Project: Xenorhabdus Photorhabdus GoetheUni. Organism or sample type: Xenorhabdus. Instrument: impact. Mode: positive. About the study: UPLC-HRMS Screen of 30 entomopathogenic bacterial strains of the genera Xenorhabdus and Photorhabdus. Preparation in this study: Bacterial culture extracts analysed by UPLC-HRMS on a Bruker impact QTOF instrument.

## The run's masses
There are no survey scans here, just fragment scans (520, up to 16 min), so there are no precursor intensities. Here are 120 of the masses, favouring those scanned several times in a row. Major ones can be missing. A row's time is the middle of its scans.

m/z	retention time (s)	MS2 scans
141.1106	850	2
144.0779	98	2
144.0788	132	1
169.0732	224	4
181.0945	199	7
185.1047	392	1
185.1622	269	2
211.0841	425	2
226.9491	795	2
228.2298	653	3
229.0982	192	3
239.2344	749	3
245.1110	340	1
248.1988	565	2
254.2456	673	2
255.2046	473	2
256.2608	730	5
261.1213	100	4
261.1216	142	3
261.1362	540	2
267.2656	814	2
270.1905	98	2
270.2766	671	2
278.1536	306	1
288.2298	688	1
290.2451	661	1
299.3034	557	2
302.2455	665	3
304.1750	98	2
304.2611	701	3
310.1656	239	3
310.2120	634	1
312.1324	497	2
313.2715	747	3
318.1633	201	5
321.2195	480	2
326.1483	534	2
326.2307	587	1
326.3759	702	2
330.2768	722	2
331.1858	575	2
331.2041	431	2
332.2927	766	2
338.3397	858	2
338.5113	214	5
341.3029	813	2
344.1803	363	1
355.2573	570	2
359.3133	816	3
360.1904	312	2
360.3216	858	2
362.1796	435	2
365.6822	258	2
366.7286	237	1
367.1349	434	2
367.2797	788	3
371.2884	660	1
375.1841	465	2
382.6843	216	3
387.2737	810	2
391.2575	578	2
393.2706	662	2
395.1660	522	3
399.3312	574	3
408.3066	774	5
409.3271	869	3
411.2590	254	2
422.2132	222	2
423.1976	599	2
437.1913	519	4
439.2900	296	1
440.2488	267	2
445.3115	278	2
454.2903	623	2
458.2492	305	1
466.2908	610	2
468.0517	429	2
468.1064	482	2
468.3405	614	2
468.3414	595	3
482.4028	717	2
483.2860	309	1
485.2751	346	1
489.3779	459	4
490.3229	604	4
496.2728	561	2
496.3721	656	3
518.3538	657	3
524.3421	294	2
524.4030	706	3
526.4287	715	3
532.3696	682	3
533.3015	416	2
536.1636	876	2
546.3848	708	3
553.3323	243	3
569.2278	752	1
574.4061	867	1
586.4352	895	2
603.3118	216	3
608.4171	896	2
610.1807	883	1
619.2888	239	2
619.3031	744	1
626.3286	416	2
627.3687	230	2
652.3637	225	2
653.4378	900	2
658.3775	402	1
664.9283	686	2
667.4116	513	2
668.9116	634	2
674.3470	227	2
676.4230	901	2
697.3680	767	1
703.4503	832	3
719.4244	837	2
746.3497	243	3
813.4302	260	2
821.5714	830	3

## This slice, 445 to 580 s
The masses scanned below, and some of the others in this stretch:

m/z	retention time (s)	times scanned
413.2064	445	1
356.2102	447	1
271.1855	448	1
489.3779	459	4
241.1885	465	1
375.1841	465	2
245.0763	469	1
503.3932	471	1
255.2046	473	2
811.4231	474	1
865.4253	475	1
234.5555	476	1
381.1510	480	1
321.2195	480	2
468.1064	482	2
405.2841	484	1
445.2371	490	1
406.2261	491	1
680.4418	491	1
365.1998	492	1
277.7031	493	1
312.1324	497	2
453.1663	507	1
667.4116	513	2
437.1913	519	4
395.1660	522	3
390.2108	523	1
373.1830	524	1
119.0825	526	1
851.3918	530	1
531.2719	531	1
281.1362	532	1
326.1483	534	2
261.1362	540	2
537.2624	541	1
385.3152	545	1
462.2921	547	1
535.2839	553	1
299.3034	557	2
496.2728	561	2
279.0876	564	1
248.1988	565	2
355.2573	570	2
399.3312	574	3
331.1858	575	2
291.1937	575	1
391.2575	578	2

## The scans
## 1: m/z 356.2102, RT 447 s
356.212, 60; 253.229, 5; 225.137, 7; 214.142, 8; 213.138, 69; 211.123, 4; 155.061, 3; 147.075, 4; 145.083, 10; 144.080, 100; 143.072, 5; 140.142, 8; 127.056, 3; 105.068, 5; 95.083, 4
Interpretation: Small ions: 144.080 C10H10N+, 140.142 C9H18N+.

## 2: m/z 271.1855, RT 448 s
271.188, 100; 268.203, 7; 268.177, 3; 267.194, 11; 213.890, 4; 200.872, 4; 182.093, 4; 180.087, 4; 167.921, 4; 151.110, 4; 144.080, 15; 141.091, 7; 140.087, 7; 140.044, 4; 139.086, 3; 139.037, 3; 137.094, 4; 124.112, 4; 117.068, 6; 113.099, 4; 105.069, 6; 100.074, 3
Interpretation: Unassigned.

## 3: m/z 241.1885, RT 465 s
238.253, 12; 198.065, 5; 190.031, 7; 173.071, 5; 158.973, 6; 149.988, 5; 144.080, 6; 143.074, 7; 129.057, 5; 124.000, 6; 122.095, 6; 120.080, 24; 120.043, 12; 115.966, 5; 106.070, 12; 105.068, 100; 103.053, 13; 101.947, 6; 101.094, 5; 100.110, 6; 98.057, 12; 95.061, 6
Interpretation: Small ions: 122.095 C8H12N+. Ranked ion formulas (unconfirmed): C13H25N2O2+, score 0.18.

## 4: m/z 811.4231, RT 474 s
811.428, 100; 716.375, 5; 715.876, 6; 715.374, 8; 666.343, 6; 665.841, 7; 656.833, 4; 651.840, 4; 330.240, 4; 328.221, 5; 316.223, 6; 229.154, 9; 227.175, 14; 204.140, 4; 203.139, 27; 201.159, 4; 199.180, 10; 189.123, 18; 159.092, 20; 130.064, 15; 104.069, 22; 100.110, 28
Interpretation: Small ions: 130.064 C9H8N+, 104.069 C4H10NO2+, 100.110 C6H14N+. Commonly read as 130.064 (indole methylene), though other structures fit.

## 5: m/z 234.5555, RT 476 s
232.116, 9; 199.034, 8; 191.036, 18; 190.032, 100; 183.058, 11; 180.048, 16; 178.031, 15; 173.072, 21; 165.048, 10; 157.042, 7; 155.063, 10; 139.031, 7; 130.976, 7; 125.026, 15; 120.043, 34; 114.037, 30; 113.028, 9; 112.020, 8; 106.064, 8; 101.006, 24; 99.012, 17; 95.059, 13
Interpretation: Not annotated.

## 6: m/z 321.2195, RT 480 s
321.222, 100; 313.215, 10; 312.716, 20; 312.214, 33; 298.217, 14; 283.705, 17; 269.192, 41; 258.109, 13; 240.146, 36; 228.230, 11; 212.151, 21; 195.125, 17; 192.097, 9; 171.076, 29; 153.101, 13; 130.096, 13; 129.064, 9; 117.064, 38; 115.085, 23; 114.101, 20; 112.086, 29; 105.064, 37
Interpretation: Small ions: 117.064 C4H9N2O2+, 115.085 C5H11N2O+, 114.101 C5H12N3+, 112.086 C5H10N3+, 105.064 C3H9N2O2+.

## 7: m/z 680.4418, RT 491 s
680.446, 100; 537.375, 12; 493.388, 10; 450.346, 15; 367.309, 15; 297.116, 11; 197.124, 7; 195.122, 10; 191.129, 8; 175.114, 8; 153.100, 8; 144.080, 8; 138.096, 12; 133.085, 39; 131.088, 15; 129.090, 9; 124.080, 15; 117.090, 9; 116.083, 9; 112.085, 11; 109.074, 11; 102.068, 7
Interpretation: Small ions: 144.080 C10H10N+, 129.090 C7H13O2+, 117.090 C6H13O2+.

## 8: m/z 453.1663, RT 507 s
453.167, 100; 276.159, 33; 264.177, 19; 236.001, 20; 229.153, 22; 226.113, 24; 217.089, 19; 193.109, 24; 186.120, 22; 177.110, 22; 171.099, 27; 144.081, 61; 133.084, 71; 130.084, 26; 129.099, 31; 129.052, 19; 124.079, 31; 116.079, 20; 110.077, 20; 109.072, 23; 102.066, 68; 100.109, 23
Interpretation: Unknown.

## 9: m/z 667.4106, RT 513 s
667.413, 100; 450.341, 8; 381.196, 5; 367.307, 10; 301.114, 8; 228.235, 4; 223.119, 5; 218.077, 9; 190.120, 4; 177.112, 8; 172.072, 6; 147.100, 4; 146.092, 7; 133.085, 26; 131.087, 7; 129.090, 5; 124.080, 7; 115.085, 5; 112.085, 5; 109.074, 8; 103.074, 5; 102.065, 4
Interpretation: Small ions: 115.085 C5H11N2O+, 112.085 C5H10N3+, 102.065 C3H8N3O+.

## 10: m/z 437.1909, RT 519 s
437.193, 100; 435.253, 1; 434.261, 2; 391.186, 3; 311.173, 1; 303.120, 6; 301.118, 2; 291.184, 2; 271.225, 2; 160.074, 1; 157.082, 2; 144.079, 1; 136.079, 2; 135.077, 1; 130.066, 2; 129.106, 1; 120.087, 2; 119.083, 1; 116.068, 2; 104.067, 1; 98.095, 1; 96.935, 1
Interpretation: Mass differences fit CH2O2 to 391.186. Small ions: 144.079 C10H10N+, 98.095 C6H12N+.

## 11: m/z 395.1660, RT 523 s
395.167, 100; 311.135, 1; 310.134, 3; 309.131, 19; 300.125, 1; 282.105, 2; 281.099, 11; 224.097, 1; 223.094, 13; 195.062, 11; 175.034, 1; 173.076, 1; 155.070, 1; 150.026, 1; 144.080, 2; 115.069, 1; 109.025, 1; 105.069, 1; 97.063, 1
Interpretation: Small ions: 155.070 C8H11O3+, 144.080 C10H10N+.

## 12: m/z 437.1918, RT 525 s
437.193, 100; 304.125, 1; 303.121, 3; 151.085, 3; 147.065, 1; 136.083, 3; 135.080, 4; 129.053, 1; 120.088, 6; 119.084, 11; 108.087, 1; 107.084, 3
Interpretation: Small ions: 151.085 C8H11N2O+, 135.080 C9H11O+, 119.084 C9H11+, 107.084 C8H11+.

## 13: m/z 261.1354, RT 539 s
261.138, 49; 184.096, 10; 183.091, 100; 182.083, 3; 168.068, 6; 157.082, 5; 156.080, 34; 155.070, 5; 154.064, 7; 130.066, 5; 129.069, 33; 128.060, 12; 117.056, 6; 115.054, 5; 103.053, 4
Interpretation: Ion formula C18H17N2+; adduct and structure open. A better scan would help confirm this.

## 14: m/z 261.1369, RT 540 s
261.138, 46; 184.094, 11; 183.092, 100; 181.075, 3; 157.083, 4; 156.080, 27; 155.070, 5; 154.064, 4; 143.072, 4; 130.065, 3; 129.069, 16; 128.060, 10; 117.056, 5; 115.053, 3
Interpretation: Fragment formulas: 156.080 C11H10N+, 154.064 C11H8N+, 129.069 C10H9+. Ion formula C18H17N2+; adduct and structure open.

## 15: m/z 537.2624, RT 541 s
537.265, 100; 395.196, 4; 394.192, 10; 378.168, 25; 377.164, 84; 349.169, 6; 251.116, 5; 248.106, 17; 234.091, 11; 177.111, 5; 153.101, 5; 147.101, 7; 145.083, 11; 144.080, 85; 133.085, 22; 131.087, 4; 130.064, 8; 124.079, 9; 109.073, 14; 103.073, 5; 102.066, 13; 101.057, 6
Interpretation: Small ions: 144.080 C10H10N+, 133.085 C6H13O3+, 130.064 C9H8N+. Commonly read as 133.085 (polyethylene glycol unit), though other structures fit.

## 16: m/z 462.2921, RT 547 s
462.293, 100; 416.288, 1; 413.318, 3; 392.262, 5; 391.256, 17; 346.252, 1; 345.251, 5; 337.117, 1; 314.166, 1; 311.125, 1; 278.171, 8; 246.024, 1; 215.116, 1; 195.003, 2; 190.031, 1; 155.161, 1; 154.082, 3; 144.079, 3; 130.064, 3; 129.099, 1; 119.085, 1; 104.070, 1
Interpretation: Small ions: 130.064 C9H8N+, 119.085 C9H11+, 104.070 C4H10NO2+.

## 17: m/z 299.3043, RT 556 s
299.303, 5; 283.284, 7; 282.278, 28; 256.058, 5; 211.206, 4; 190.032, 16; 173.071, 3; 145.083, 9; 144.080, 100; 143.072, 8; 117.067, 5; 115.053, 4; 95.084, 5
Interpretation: Mass differences fit NH3 to 282.278. Ranked ion formulas (unconfirmed): C18H39N2O+, score 0.85. Top candidate: [M+H]+ of C18H38N2O.

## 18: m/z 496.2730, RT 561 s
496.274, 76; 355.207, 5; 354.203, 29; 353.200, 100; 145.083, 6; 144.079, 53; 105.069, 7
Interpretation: Small ions: 144.079 C10H10N+, 105.069 C8H9+.

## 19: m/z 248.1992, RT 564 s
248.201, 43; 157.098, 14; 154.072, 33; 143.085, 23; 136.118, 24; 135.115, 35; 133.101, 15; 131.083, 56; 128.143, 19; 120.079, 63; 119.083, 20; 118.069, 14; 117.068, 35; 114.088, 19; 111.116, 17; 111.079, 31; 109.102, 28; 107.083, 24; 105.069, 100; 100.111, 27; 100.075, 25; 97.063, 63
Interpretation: Tentatively 10-phenyldecanamide, NC(=O)CCCCCCCCCc1ccccc1 (C16H25NO, [M+H]+). Class: Benzene and substituted derivatives.
Structure candidates for C16H25NO [M+H]+, most likely first: 10-phenyldecanamide, NC(=O)CCCCCCCCCc1ccccc1: 63%; other: 37%

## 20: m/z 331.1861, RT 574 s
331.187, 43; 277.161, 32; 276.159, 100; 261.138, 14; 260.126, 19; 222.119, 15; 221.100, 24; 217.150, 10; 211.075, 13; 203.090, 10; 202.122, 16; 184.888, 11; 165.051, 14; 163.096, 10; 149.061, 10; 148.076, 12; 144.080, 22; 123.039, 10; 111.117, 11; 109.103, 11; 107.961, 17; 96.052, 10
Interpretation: Small ions: 111.117 C8H15+.

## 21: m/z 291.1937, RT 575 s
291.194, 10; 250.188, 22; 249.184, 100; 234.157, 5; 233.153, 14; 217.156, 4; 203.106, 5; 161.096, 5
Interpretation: Tentative composition C18H27O3+. The call may need more than this one scan.

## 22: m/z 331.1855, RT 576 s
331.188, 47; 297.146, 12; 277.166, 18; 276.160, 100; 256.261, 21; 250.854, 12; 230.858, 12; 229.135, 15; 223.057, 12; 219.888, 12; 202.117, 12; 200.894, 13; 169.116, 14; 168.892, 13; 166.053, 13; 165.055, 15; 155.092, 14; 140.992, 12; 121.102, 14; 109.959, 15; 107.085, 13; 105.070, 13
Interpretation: Tentative composition C18H28NaO4+. Much of the strong signal is not assigned to this ion.

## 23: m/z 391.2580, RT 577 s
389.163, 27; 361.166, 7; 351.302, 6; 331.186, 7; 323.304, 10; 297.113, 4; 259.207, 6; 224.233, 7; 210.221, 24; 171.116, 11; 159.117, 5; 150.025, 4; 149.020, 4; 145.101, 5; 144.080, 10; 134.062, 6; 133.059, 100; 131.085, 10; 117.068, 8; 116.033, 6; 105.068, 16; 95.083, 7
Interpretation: Small ions: 171.116 C13H15+, 145.101 C11H13+, 144.080 C10H10N+, 116.033 C4H6NO3+. Ranked ion formulas (unconfirmed): C22H35N2O4+, score 0.23.

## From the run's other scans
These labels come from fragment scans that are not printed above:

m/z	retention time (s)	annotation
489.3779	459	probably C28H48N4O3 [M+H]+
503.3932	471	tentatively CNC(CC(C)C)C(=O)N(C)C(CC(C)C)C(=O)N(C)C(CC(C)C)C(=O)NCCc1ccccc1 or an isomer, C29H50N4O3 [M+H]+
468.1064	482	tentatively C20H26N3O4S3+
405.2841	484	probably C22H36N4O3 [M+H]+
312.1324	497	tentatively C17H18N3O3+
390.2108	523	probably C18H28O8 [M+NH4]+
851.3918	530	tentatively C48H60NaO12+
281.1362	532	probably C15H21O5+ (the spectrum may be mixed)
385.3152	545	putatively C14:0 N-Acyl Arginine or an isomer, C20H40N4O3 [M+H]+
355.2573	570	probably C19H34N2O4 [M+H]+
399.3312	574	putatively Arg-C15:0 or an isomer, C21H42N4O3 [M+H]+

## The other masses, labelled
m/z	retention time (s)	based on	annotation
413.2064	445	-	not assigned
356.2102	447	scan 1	not assigned
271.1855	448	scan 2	not assigned
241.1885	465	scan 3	not assigned
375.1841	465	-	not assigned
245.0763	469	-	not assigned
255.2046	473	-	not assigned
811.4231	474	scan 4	not assigned
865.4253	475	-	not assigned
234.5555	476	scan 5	not assigned
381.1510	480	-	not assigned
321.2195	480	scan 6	not assigned
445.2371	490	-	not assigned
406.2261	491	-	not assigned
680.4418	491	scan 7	not assigned
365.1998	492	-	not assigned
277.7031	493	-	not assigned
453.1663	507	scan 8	not assigned
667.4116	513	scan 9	not assigned
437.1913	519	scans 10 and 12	not assigned
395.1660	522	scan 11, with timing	probably [M+Na]+ of the molecule that gives 390.2108 (C18H28O8)
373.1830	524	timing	probably [M+H]+ of the molecule that gives 390.2108 (C18H28O8)
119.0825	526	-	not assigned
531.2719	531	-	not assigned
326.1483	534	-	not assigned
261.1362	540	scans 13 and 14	probably C18H17N2+
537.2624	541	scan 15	not assigned
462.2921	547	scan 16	not assigned
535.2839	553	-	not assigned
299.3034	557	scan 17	not assigned
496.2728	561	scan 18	not assigned
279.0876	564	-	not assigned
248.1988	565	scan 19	tentatively 10-phenyldecanamide, C16H25NO [M+H]+
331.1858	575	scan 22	tentatively C18H28NaO4+ (the spectrum may be mixed)
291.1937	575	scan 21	tentatively C18H27O3+
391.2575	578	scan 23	not assigned

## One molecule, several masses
- At 523 s, 3 masses probably come from one molecule, C18H28O8: 390.2108 [M+NH4]+, 373.1830 [M+H]+ and 395.1660 [M+Na]+.